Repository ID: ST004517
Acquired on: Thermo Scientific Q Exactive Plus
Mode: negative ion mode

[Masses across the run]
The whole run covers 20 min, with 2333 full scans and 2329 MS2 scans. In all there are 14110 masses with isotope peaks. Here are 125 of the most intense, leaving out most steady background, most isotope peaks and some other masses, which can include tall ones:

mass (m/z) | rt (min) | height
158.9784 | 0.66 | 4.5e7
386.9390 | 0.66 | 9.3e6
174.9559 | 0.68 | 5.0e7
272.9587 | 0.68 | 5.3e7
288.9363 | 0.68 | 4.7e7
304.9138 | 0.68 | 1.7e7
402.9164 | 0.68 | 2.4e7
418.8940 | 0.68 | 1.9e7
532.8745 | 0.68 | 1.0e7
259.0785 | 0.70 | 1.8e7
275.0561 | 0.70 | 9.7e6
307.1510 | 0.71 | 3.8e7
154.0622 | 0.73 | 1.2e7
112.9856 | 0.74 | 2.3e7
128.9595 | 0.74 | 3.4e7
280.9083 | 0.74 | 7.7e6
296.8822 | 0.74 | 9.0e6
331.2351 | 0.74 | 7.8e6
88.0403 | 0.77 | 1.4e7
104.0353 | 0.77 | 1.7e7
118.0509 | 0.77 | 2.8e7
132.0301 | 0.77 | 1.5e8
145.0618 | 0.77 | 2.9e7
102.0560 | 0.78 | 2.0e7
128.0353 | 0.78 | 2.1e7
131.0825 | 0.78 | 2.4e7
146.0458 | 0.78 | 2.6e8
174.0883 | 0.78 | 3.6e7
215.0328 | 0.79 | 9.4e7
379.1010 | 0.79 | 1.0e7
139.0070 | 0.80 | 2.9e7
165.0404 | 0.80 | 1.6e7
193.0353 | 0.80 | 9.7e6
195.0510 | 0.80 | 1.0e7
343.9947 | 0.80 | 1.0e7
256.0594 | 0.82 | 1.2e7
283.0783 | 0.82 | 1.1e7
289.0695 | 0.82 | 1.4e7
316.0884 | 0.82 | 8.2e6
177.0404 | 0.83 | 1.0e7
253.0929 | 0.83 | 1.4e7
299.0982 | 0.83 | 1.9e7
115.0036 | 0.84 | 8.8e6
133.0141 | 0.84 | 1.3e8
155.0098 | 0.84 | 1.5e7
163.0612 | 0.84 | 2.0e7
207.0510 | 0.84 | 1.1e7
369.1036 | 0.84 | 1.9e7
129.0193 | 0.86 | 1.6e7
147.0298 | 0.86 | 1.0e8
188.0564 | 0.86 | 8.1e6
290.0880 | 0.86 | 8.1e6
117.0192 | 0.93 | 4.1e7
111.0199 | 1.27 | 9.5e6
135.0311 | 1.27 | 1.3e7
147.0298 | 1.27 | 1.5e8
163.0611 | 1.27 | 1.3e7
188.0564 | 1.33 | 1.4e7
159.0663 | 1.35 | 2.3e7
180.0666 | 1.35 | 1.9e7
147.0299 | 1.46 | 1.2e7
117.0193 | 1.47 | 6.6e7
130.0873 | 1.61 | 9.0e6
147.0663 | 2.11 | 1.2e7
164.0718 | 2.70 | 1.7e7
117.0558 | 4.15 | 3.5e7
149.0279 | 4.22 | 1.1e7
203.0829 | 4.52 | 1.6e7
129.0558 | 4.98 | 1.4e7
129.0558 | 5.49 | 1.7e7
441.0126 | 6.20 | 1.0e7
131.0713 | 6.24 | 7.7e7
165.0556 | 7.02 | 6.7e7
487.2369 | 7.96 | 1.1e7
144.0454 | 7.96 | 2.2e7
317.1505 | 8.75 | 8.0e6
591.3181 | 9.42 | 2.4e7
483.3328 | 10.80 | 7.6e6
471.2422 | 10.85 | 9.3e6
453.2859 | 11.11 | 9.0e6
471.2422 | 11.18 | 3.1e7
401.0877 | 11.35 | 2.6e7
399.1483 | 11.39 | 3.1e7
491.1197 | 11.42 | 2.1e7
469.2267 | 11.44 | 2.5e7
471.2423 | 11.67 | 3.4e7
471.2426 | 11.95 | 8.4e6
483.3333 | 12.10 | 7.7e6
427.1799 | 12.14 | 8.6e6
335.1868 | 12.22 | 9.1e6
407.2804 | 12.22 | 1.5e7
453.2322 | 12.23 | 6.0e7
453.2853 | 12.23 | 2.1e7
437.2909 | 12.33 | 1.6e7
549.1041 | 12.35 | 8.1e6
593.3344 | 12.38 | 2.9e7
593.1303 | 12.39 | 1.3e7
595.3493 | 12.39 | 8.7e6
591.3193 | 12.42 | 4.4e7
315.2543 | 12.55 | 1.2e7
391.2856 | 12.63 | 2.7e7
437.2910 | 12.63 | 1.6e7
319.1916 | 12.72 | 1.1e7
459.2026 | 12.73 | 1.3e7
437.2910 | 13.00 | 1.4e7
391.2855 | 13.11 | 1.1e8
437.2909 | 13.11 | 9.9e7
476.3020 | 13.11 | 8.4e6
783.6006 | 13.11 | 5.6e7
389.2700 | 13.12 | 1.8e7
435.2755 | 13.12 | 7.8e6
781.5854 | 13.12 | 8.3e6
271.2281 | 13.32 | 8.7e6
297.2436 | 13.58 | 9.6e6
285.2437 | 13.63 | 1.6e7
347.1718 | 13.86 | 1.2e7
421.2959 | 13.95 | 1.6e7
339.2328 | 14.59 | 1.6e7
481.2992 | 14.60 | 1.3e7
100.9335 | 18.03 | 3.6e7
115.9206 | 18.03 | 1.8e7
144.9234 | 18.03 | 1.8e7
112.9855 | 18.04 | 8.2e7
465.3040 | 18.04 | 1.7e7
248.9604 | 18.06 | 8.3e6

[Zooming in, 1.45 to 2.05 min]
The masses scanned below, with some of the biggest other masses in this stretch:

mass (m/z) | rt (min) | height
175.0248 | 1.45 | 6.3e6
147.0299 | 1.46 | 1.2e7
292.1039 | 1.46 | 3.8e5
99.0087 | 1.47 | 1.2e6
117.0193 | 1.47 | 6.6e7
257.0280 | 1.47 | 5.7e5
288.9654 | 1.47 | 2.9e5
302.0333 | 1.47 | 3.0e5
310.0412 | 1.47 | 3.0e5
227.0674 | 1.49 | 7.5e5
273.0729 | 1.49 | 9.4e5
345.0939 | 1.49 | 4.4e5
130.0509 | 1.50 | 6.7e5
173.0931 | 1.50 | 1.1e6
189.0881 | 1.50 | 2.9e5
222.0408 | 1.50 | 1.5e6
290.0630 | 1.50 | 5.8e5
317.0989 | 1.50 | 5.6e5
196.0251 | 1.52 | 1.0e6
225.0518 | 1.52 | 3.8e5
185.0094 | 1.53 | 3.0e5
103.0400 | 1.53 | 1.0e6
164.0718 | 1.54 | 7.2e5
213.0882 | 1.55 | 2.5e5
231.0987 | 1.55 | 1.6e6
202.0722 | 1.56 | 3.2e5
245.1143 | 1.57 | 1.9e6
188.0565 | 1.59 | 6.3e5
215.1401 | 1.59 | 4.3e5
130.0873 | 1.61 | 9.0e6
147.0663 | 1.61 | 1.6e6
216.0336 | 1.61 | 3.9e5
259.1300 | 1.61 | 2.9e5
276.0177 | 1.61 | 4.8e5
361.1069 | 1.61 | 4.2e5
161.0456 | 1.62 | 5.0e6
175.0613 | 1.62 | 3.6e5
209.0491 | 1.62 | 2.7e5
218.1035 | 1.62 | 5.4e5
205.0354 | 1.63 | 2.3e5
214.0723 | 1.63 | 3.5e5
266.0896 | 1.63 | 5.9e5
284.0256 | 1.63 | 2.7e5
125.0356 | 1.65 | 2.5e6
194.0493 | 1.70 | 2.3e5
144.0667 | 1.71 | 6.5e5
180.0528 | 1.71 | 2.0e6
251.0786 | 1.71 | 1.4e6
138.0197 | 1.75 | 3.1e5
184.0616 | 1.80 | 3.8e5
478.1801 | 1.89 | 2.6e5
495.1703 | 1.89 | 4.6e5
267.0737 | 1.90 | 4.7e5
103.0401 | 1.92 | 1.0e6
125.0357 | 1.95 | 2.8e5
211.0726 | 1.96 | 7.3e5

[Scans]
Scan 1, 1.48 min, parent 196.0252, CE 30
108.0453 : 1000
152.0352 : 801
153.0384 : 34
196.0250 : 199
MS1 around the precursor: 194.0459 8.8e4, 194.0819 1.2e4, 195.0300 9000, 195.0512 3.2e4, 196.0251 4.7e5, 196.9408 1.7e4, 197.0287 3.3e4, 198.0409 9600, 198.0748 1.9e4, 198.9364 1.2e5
Ion C8H6NO5-, likely [M-H]- of C8H7NO5; structure open.
Fragment ions: 108.0453: C6H6NO- (C2O4 lost) | 152.0352: C7H6NO3- (CO2 lost) | 196.0250: precursor
Structure candidates for C8H7NO5 [M-H]-, most likely first: 22% Ichiba acid, Cc1ncc(C(=O)O)c(C(=O)O)c1O | 78% not listed

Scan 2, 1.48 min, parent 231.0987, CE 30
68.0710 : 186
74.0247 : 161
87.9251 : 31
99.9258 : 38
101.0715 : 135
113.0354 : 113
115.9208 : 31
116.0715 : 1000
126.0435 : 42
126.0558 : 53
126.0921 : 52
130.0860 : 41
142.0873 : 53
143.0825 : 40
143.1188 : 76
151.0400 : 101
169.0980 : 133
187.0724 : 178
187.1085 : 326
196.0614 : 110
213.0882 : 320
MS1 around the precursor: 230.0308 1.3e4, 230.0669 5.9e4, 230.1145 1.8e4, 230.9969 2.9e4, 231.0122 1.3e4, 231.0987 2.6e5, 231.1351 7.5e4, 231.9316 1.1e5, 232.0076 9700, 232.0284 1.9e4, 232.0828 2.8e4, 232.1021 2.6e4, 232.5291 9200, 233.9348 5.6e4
Likely Aspartyl-Valine, CC(C)C(NC(=O)C(N)CC(=O)O)C(=O)O or a close isomer (C9H16N2O5, [M-H]-).
Fragment ions: 74.0247: C2H4NO2- (C7H11NO3 lost) | 101.0715: C4H9N2O- (C5H6O4 lost) | 113.0354: C4H5N2O2- (C5H10O3 lost) | 116.0715: C5H10NO2- (C4H5NO3 lost) | 126.0558: C6H8NO2- (C3H7NO3 lost) | 126.0921: C7H12NO- (C2H3NO4 lost) | 142.0873: C7H12NO2- (C2H3NO3 lost) | 143.1188: C7H15N2O- (C2O4 lost) | 151.0400: C8H7O3- | 169.0980: C8H13N2O2- (CH2O3 lost) | 187.0724: C7H11N2O4- (C2H4O lost) | 187.1085: C8H15N2O3- (CO2 lost) | 196.0614: C9H10NO4- (H2O + NH3 lost) | 213.0882: C9H13N2O4- (H2O lost)

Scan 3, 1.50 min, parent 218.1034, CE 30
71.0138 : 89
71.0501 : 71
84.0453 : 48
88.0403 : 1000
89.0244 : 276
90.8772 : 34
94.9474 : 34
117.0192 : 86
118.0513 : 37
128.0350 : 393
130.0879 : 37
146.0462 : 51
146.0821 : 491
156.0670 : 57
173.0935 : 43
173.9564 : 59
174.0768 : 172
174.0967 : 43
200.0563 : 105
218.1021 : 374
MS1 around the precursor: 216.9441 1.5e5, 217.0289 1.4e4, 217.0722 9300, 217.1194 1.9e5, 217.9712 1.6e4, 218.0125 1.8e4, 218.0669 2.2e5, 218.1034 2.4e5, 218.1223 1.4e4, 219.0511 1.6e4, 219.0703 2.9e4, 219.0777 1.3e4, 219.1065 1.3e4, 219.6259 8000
[M-H]- of C9H17NO5; best candidate, uncertain: pantothenic acid, CC(C)(CO)C(O)C(=O)NCCC(=O)O. The spectrum may be mixed.
Fragment ions: 71.0138: C3H3O2- (C6H13NO3 lost) | 71.0501: C4H7O- (C5H9NO4 lost) | 84.0453: C4H6NO- (C5H10O4 lost) | 88.0403: C3H6NO2- (C6H10O3 lost) | 89.0244: C3H5O3- (C6H11NO2 lost) | 117.0192: C4H5O4- (C5H11NO lost) | 128.0350: C5H6NO3- (C4H10O2 lost) | 146.0462: C5H8NO4- (C4H8O lost) | 146.0821: C6H12NO3- (C3H4O2 lost) | 156.0670: C7H10NO3- (C2H6O2 lost) | 174.0768: C7H12NO4- (C2H4O lost) | 218.1021: precursor
Structure candidates for C9H17NO5 [M-H]-, most likely first: 58% pantothenic acid, CC(C)(CO)C(O)C(=O)NCCC(=O)O | 42% not listed

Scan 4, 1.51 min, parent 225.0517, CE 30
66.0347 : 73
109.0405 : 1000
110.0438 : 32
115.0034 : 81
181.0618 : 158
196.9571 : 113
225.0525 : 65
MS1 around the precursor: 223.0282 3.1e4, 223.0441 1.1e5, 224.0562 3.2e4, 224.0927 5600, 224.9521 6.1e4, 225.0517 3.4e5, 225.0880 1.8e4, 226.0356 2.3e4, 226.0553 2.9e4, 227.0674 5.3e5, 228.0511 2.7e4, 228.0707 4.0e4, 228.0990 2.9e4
Tentative composition C9H9N2O5-.
Fragment ions: 66.0347: C4H4N- (C5H5NO5 lost) | 109.0405: C5H5N2O- (C4H4O4 lost) | 115.0034: C4H3O4- (C5H6N2O lost) | 181.0618: C8H9N2O3- (CO2 lost) | 225.0525: precursor
Structure candidates for C9H10N2O5 [M-H]-, most likely first: 12% 2-(1H-pyrrole-2-carbonylamino)butanedioic acid, O=C(O)CC(NC(=O)c1ccc[nH]1)C(=O)O | 88% not listed

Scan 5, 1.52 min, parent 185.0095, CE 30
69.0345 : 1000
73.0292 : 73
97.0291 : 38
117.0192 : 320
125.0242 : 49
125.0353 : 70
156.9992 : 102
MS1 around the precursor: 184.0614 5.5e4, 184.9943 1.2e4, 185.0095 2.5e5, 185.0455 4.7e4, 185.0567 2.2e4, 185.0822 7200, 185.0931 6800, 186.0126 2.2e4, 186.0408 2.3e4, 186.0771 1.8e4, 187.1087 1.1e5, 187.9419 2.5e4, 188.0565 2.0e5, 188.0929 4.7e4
The ion is C7H5O6-.
Fragment ions: 69.0345: C4H5O- (C3O5 lost)

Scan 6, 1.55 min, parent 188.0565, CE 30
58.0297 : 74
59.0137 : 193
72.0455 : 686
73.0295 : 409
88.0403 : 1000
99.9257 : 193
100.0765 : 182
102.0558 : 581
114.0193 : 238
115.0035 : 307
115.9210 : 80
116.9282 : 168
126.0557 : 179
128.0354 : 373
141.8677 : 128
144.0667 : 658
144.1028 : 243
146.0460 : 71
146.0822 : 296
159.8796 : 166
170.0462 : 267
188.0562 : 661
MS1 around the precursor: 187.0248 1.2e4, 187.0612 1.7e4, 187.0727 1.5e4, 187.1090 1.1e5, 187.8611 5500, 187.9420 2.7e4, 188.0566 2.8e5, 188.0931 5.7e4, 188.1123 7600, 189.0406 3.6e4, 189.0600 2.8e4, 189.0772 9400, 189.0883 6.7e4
The ion is C7H10NO5-.
Fragment ions: 58.0297: C2H4NO- (C5H6O4 lost) | 59.0137: C2H3O2- (C5H7NO3 lost) | 72.0455: C3H6NO- (C4H4O4 lost) | 73.0295: C3H5O2- (C4H5NO3 lost) | 88.0403: C3H6NO2- (C4H4O3 lost) | 100.0765: C5H10NO- (C2O4 lost) | 102.0558: C4H8NO2- (C3H2O3 lost) | 114.0193: C4H4NO3- (C3H6O2 lost) | 115.0035: C4H3O4- (C3H7NO lost) | 126.0557: C6H8NO2- (CH2O3 lost) | 128.0354: C5H6NO3- (C2H4O2 lost) | 144.0667: C6H10NO3- (CO2 lost) | 146.0460: C5H8NO4- (C2H2O lost) | 170.0462: C7H8NO4- (H2O lost) | 188.0562: precursor

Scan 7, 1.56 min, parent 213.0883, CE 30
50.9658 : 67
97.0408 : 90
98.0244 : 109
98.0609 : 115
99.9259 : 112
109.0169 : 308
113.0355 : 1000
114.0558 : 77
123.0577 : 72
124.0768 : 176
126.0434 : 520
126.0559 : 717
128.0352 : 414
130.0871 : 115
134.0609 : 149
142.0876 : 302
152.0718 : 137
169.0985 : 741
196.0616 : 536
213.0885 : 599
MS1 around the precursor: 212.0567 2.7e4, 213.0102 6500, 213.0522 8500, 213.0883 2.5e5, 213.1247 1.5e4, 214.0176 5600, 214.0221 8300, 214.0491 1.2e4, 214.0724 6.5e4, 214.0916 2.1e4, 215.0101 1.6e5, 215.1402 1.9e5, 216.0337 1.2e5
Comes out with scan 2, and together they fit one molecule, C9H16N2O5, as [M-H]- there and [M-H-H2O]- here. So this ion is probably C9H13N2O4-.
Fragment ions: 97.0408: C4H5N2O- (C5H8O3 lost) | 98.0244: C4H4NO2- (C5H9NO2 lost) | 98.0609: C5H8NO- (C4H5NO3 lost) | 109.0169: C5H3NO2-• | 113.0355: C4H5N2O2- (C5H8O2 lost) | 114.0558: C5H8NO2- (C4H5NO2 lost) | 124.0768: C7H10NO- (C2H3NO3 lost) | 126.0434: C5H6N2O2-• | 126.0559: C6H8NO2- (C3H5NO2 lost) | 128.0352: C5H6NO3- (C4H7NO lost) | 130.0871: C6H12NO2- (C3HNO2 lost) | 134.0609: C8H8NO- (CH5NO3 lost) | 142.0876: C7H12NO2- (C2HNO2 lost) | 152.0718: C8H10NO2- (CH3NO2 lost) | 169.0985: C8H13N2O2- (CO2 lost) | 196.0616: C9H10NO4- (NH3 lost) | 213.0885: precursor
Structure candidates for C9H14N2O4 [M-H]-, most likely first: 11% CC(C)C(C(=O)O)N1C(=O)CC(N)C1=O (in silico) | 9% Cairomycin A, CC(C)C1NC(=O)C(CC(=O)O)NC1=O | 4% CC(C)C(NC(=O)C=CC(N)=O)C(=O)O (in silico) | 76% not listed

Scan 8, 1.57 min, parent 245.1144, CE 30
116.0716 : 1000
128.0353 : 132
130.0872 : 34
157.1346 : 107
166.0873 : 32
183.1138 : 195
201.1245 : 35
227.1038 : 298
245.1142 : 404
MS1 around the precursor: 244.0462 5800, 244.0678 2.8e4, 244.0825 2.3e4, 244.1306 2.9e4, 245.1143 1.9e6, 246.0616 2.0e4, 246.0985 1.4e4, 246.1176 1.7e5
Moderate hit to Val-Glu, C(=O)(O)C(CCC(=O)O)NC(=O)C(N)C(C)C; C10H18N2O5 as [M-H]-. The formula is firmer than the structure.
Fragment ions: 116.0716: C5H10NO2- (C5H7NO3 lost) | 128.0353: C5H6NO3- (C5H11NO2 lost) | 157.1346: C8H17N2O- (C2O4 lost) | 183.1138: C9H15N2O2- (CH2O3 lost) | 201.1245: C9H17N2O3- (CO2 lost) | 227.1038: C10H15N2O4- (H2O lost) | 245.1142: precursor

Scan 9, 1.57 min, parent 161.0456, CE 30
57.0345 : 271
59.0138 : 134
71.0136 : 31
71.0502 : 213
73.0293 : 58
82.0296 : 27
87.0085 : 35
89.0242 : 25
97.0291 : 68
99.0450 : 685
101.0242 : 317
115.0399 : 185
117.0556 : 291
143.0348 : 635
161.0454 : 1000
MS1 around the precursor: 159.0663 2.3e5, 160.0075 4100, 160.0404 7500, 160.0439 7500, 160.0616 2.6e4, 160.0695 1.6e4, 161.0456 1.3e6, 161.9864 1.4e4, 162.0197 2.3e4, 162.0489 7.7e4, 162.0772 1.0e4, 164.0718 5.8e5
The ion is C6H9O5-. Likely class: Fatty Acyls.
Fragment ions: 57.0345: C3H5O- (C3H4O4 lost) | 59.0138: C2H3O2- (C4H6O3 lost) | 71.0136: C3H3O2- (C3H6O3 lost) | 71.0502: C4H7O- (C2H2O4 lost) | 73.0293: C3H5O2- (C3H4O3 lost) | 87.0085: C3H3O3- (C3H6O2 lost) | 97.0291: C5H5O2- (CH2O2 + H2O lost) | 99.0450: C5H7O2- (CH2O3 lost) | 101.0242: C4H5O3- (C2H4O2 lost) | 115.0399: C5H7O3- (CH2O2 lost) | 117.0556: C5H9O3- (CO2 lost) | 143.0348: C6H7O4- (H2O lost) | 161.0454: precursor

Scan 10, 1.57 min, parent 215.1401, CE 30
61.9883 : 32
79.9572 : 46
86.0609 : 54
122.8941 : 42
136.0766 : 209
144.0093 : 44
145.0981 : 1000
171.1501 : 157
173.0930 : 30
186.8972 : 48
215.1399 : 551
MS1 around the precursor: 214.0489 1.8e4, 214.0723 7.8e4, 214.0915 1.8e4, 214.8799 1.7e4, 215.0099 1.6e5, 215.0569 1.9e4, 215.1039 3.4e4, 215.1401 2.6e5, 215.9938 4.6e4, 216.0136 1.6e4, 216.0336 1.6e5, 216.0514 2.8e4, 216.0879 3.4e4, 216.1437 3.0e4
The ion is C10H19N2O3-. Likely class: Carboxylic acids and derivatives.
Fragment ions: 86.0609: C4H8NO- (C6H11NO2 lost) | 136.0766: C8H10NO- | 145.0981: C6H13N2O2- (C4H6O lost) | 171.1501: C9H19N2O- (CO2 lost) | 215.1399: precursor

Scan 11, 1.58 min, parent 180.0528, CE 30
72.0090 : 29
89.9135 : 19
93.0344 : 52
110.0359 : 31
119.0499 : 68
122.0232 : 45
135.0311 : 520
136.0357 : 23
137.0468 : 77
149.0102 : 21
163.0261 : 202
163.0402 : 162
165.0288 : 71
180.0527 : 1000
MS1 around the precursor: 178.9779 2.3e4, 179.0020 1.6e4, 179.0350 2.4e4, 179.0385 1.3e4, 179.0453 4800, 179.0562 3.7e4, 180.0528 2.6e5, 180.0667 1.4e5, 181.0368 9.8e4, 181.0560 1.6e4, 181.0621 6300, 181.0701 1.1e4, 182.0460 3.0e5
Ion C6H6N5O2-, likely [M-H]- of C6H7N5O2; structure open.
Fragment ions: 72.0090: C2H2NO2- (C4H4N4 lost) | 110.0359: C4H4N3O- (C2H2N2O lost) | 135.0311: C5H3N4O- (CH3NO lost) | 137.0468: C5H5N4O- (HNCO lost) | 165.0288: C5H3N5O2-• | 180.0527: precursor
Structure candidates for C6H7N5O2 [M-H]-, most likely first: 22% 2-imino-7-methyl-3H-purine-6,8-diol, Cn1c(=O)[nH]c2[nH]c(N)nc(=O)c21 | 19% 2-amino-9-methyl-1,7-dihydropurine-6,8-dione, Cn1c(=O)[nH]c2c(=O)[nH]c(N)nc21 | 8% 2-amino-3-methyl-7,9-dihydropurine-6,8-dione, Cn1c(N)nc(=O)c2[nH]c(=O)[nH]c21 | 8% Cn1c(=O)[nH]c2c(N)[nH]c(=O)nc21 | 4% 2-amino-4a,5,7,8-tetrahydropteridine-4,6-dione, NC1=NC(=O)C2NC(=O)CNC2=N1 | 39% not listed

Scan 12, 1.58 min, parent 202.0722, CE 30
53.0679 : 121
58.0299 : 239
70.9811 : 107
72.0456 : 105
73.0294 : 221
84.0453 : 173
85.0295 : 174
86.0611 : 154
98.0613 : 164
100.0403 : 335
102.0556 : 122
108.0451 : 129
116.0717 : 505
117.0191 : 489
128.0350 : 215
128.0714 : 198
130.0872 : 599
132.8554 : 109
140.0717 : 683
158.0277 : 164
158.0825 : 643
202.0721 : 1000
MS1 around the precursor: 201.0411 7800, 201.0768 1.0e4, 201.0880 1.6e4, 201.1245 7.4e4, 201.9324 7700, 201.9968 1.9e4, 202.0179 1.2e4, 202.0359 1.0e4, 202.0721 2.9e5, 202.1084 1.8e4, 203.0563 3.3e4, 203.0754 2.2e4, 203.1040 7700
The ion is C8H12NO5-.
Fragment ions: 58.0299: C2H4NO- (C6H8O4 lost) | 72.0456: C3H6NO- (C5H6O4 lost) | 73.0294: C3H5O2- (C5H7NO3 lost) | 84.0453: C4H6NO- (C4H6O4 lost) | 85.0295: C4H5O2- (C4H7NO3 lost) | 86.0611: C4H8NO- (C4H4O4 lost) | 98.0613: C5H8NO- (C3H4O4 lost) | 100.0403: C4H6NO2- (C4H6O3 lost) | 102.0556: C4H8NO2- (C4H4O3 lost) | 108.0451: C6H6NO- (C2H6O4 lost) | 116.0717: C5H10NO2- (C3H2O3 lost) | 117.0191: C4H5O4- (C4H7NO lost) | 128.0350: C5H6NO3- (C3H6O2 lost) | 128.0714: C6H10NO2- (C2H2O3 lost) | 130.0872: C6H12NO2- (C2O3 lost) | 140.0717: C7H10NO2- (CH2O3 lost) | 158.0825: C7H12NO3- (CO2 lost) | 202.0721: precursor

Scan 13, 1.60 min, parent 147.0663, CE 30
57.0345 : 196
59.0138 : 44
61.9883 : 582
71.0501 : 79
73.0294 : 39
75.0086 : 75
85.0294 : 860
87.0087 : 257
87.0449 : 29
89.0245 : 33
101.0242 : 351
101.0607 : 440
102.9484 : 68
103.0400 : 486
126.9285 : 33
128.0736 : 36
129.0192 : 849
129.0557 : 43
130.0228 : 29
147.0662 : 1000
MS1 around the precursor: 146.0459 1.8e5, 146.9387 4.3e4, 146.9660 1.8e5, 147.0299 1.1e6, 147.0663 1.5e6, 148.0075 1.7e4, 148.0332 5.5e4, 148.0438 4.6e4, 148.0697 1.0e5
The ion is C6H11O4-.
Fragment ions: 57.0345: C3H5O- (C3H6O3 lost) | 59.0138: C2H3O2- (C4H8O2 lost) | 71.0501: C4H7O- (C2H4O3 lost) | 73.0294: C3H5O2- (C3H6O2 lost) | 75.0086: C2H3O3- (C4H8O lost) | 85.0294: C4H5O2- (C2H6O2 lost) | 87.0087: C3H3O3- (C3H8O lost) | 101.0242: C4H5O3- (C2H6O lost) | 101.0607: C5H9O2- (CH2O2 lost) | 103.0400: C4H7O3- (C2H4O lost) | 129.0557: C6H9O3- (H2O lost) | 147.0662: precursor

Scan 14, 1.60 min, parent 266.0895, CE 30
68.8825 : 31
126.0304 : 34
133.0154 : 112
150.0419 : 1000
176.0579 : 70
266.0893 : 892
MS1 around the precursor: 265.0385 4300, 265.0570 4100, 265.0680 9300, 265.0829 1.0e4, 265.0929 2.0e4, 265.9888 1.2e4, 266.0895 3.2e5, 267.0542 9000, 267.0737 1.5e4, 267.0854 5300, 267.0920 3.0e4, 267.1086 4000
The ion is C10H12N5O4-.
Fragment ions: 150.0419: C5H4N5O- (C5H8O3 lost) | 176.0579: C7H6N5O- (C3H6O3 lost) | 266.0893: precursor

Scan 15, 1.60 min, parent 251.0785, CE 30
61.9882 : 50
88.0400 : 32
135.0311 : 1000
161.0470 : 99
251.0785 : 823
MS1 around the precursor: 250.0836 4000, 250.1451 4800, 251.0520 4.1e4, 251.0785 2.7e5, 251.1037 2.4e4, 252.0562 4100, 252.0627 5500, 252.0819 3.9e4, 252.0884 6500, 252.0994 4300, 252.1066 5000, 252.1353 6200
The ion is C10H11N4O4-.
Fragment ions: 135.0311: C5H3N4O- (C5H8O3 lost) | 161.0470: C7H5N4O- (C3H6O3 lost) | 251.0785: precursor

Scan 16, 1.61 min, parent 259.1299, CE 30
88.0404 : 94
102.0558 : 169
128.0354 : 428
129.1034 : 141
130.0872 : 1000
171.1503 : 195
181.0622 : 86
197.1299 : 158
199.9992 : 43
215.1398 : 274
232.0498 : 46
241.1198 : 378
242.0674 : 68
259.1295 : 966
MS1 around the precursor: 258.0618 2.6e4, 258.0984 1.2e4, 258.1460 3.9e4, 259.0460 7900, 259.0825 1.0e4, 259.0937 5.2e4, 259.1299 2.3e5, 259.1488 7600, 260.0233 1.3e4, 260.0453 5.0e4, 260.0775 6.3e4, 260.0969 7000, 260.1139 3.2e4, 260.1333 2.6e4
The ion is C11H19N2O5-.
Fragment ions: 88.0404: C3H6NO2- (C8H13NO3 lost) | 102.0558: C4H8NO2- (C7H11NO3 lost) | 128.0354: C5H6NO3- (C6H13NO2 lost) | 129.1034: C6H13N2O- (C5H6O4 lost) | 130.0872: C6H12NO2- (C5H7NO3 lost) | 171.1503: C9H19N2O- (C2O4 lost) | 181.0622: C8H9N2O3- | 197.1299: C10H17N2O2- (CH2O3 lost) | 215.1398: C10H19N2O3- (CO2 lost) | 241.1198: C11H17N2O4- (H2O lost) | 259.1295: precursor

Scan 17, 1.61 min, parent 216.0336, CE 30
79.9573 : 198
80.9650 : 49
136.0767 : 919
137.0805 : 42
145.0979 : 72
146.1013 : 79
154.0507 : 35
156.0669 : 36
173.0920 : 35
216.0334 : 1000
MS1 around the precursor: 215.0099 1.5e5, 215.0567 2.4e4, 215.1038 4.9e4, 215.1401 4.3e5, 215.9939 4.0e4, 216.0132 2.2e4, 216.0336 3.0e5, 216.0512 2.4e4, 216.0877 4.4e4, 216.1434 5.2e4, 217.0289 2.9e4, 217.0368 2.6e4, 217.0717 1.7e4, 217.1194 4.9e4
[M-H]- of C8H11NO4S, probably Tyramine O-sulfate, NCCc1ccc(OS(=O)(=O)O)cc1.
Fragment ions: 80.9650: HO3S- (C8H9NO lost) | 136.0767: C8H10NO- (*Oc1ccc(CCN)cc1) | 216.0334: precursor
Structure candidates for C8H11NO4S [M-H]-, most likely first: 70% Tyramine O-sulfate, NCCc1ccc(OS(=O)(=O)O)cc1 | 4% m-tyramine sulfate, NCCc1cccc(OS(=O)(=O)O)c1 | 26% not listed

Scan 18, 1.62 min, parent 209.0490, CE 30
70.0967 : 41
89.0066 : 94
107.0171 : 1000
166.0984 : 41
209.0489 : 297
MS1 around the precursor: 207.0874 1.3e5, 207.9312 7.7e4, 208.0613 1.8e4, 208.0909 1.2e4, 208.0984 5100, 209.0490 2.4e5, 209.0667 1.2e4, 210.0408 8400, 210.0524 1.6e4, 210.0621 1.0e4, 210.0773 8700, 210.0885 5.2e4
The ion is C7H13O5S-.
Fragment ions: 89.0066: C3H5OS- (C4H8O4 lost) | 107.0171: C3H7O2S- (C4H6O3 lost) | 209.0489: precursor

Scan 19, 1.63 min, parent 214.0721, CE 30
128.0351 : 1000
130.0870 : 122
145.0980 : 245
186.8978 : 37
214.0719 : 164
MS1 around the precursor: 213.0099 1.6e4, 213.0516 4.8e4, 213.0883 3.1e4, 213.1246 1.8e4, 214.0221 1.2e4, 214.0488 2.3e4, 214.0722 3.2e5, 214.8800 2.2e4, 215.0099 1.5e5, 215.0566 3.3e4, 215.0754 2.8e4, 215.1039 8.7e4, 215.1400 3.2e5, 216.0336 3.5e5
Ion C9H12NO5-, likely [M-H]- of C9H13NO5; structure open.
Fragment ions: 128.0351: C5H6NO3- (C4H6O2 lost) | 130.0870: C6H12NO2- (C3O3 lost) | 214.0719: precursor

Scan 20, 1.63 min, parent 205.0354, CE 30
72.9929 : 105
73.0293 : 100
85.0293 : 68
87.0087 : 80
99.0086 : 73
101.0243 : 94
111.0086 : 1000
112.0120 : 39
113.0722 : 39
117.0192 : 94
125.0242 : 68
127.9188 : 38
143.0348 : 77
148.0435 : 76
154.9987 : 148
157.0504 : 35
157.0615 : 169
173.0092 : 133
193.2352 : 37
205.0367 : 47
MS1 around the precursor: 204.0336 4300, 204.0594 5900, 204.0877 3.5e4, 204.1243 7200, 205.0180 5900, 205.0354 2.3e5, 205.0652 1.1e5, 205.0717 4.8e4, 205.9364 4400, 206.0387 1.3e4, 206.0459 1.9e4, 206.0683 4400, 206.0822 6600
The ion is C7H9O7-.
Fragment ions: 72.9929: C2HO3- (C5H8O4 lost) | 73.0293: C3H5O2- (C4H4O5 lost) | 85.0293: C4H5O2- (C3H4O5 lost) | 87.0087: C3H3O3- (C4H6O4 lost) | 99.0086: C4H3O3- (C3H6O4 lost) | 101.0243: C4H5O3- (C3H4O4 lost) | 111.0086: C5H3O3- (C2H6O4 lost) | 117.0192: C4H5O4- (C3H4O3 lost) | 125.0242: C6H5O3- (CH4O4 lost) | 143.0348: C6H7O4- (CH2O3 lost) | 173.0092: C6H5O6- (CH4O lost) | 205.0367: precursor

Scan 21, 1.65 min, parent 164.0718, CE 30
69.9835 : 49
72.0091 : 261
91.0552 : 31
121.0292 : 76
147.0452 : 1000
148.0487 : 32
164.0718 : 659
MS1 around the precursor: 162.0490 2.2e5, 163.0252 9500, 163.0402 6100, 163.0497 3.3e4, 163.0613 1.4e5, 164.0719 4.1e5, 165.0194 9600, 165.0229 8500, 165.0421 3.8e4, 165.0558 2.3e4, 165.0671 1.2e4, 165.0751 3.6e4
Putatively Phenylalanine (C9H11NO2, [M-H]-): c1ccccc1CC(N)C(=O)O.
Fragment ions: 72.0091: C2H2NO2- (C7H8 lost) | 91.0552: C7H7- (*Cc1ccccc1) | 121.0292: C7H5O2- (C2H5N lost) | 147.0452: C9H7O2- (NH3 lost) | 164.0718: precursor

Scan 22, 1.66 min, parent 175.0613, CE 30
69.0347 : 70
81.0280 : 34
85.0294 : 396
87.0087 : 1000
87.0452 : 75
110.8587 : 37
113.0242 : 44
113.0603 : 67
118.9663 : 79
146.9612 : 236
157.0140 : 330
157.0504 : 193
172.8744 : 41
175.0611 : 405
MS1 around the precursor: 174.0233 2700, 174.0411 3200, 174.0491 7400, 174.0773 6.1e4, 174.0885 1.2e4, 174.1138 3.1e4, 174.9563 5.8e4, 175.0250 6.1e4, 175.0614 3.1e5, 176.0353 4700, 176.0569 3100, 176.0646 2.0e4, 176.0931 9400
The ion is C7H11O5-.
Fragment ions: 69.0347: C4H5O- (C3H6O4 lost) | 85.0294: C4H5O2- (C3H6O3 lost) | 87.0087: C3H3O3- (C4H8O2 lost) | 87.0452: C4H7O2- (C3H4O3 lost) | 113.0242: C5H5O3- (C2H6O2 lost) | 113.0603: C6H9O2- (CH2O3 lost) | 157.0504: C7H9O4- (H2O lost) | 175.0611: precursor

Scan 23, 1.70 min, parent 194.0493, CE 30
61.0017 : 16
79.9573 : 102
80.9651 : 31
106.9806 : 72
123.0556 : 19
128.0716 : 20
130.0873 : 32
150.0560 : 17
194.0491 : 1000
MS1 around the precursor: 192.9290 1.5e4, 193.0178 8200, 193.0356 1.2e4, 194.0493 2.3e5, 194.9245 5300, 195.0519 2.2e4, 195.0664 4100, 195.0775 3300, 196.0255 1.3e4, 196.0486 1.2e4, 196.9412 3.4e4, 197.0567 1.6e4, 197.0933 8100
The ion is C6H12NO4S-.
Fragment ions: 80.9651: HO3S- (C6H11NO lost) | 106.9806: C2H3O3S- (C4H9NO lost) | 128.0716: C6H10NO2- (H2O2S lost) | 130.0873: C6H12NO2- (O2S lost) | 194.0491: precursor

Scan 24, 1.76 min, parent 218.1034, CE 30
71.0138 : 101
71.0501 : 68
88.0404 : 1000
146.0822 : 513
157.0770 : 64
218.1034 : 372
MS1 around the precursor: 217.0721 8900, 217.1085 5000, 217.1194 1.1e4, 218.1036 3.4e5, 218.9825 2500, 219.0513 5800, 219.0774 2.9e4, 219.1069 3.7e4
pantothenic acid, CC(C)(CO)C(O)C(=O)NCCC(=O)O; C9H17NO5, [M-H]-. No standard was run. Likely class: Organooxygen compounds.
Fragment ions: 71.0138: C3H3O2- (C6H13NO3 lost) | 71.0501: C4H7O- (*C(C)(C)CO) | 88.0404: C3H6NO2- (C6H10O3 lost) | 146.0822: C6H12NO3- (*NC(=O)C(O)C(C)(C)CO) | 218.1034: precursor
Structure candidates for C9H17NO5 [M-H]-, most likely first: 97% pantothenic acid, CC(C)(CO)C(O)C(=O)NCCC(=O)O | 3% not listed

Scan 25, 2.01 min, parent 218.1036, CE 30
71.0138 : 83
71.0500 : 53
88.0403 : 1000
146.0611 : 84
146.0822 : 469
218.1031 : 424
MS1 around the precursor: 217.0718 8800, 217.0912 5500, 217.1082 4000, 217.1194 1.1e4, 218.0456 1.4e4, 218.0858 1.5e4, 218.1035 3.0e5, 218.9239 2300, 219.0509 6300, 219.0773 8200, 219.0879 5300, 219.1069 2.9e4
pantothenic acid, CC(C)(CO)C(O)C(=O)NCCC(=O)O; C9H17NO5, [M-H]-. No standard was run. Likely class: Organooxygen compounds.
Fragment ions: 71.0138: C3H3O2- (C6H13NO3 lost) | 71.0500: C4H7O- (*C(C)(C)CO) | 88.0403: C3H6NO2- (C6H10O3 lost) | 146.0611: C9H8NO- | 146.0822: C6H12NO3- (*NC(=O)C(O)C(C)(C)CO) | 218.1031: precursor
Structure candidates for C9H17NO5 [M-H]-, most likely first: 97% pantothenic acid, CC(C)(CO)C(O)C(=O)NCCC(=O)O | 3% not listed

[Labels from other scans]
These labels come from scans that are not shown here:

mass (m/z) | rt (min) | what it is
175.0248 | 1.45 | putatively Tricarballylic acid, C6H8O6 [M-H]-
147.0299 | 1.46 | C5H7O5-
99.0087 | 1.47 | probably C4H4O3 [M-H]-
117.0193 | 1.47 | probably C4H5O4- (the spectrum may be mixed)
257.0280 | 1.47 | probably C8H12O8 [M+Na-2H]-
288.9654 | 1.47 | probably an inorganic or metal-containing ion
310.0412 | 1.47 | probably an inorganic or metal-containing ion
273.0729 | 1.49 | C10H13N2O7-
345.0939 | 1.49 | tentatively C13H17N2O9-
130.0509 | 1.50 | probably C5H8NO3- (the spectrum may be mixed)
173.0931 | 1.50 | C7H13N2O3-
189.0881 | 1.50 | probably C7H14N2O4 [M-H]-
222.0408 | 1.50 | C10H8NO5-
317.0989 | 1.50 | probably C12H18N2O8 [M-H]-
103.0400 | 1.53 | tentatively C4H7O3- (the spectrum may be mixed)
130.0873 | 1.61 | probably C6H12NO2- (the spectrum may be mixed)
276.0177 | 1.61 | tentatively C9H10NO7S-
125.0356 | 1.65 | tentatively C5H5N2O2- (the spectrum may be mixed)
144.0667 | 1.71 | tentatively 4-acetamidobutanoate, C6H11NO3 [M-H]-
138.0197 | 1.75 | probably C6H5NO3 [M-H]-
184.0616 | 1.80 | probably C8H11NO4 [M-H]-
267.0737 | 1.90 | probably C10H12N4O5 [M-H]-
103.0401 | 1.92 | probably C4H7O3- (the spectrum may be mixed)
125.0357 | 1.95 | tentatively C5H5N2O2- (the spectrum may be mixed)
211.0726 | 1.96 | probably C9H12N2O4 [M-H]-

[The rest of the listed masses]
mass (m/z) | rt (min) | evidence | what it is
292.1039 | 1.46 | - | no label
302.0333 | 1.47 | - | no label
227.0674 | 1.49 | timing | probably [M+NO3]- of the molecule that gives 164.0718 (putatively Phenylalanine)
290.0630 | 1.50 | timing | probably [M+NO3]- of the molecule that gives 273.0729 (C9H12N2O5)
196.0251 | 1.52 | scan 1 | probably C8H7NO5 [M-H]-
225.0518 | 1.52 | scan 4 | tentatively C9H9N2O5-
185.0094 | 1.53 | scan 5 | C7H5O6-
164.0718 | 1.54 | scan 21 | putatively Phenylalanine, C9H11NO2 [M-H]-
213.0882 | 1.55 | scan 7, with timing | probably [M-H-H2O]- of the molecule that gives 231.0987 (likely Aspartyl-Valine or an isomer)
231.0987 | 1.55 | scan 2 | likely Aspartyl-Valine or an isomer, C9H16N2O5 [M-H]-
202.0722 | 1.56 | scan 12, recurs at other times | C8H12NO5- (perhaps background, or a peak's tail)
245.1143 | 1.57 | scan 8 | tentatively Val-Glu or an isomer, C10H18N2O5 [M-H]-
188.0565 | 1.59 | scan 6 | C7H10NO5-
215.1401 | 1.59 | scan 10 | C10H19N2O3-
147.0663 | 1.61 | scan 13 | C6H11O4-
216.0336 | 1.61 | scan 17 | likely Tyramine O-sulfate, C8H11NO4S [M-H]-
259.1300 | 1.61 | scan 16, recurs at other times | C11H19N2O5- (perhaps background, or a peak's tail)
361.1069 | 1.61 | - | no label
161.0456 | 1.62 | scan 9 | C6H9O5-
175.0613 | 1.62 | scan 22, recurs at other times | C7H11O5- (perhaps background, or a peak's tail)
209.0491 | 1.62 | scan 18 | C7H13O5S-
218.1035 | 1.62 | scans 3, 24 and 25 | pantothenic acid, C9H17NO5 [M-H]-
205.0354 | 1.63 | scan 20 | C7H9O7-
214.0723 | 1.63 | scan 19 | probably C9H13NO5 [M-H]-
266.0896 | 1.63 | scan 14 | C10H12N5O4-
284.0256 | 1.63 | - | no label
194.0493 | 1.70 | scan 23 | C6H12NO4S-
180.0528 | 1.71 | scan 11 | probably C6H7N5O2 [M-H]-
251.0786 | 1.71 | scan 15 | C10H11N4O4-
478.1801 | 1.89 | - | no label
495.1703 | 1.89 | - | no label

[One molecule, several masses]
- At 1.49 min, 2 masses probably come from one molecule, C9H12N2O5: 273.0729 [M+HCOO]- and 290.0630 [M+NO3]-.
- At 1.54 min, 2 masses probably come from one molecule, putatively Phenylalanine (C9H11NO2): 164.0718 [M-H]- and 227.0674 [M+NO3]-.
- At 1.55 min, 2 masses probably come from one molecule, likely Aspartyl-Valine or an isomer (C9H16N2O5): 231.0987 [M-H]- and 213.0882 [M-H-H2O]-.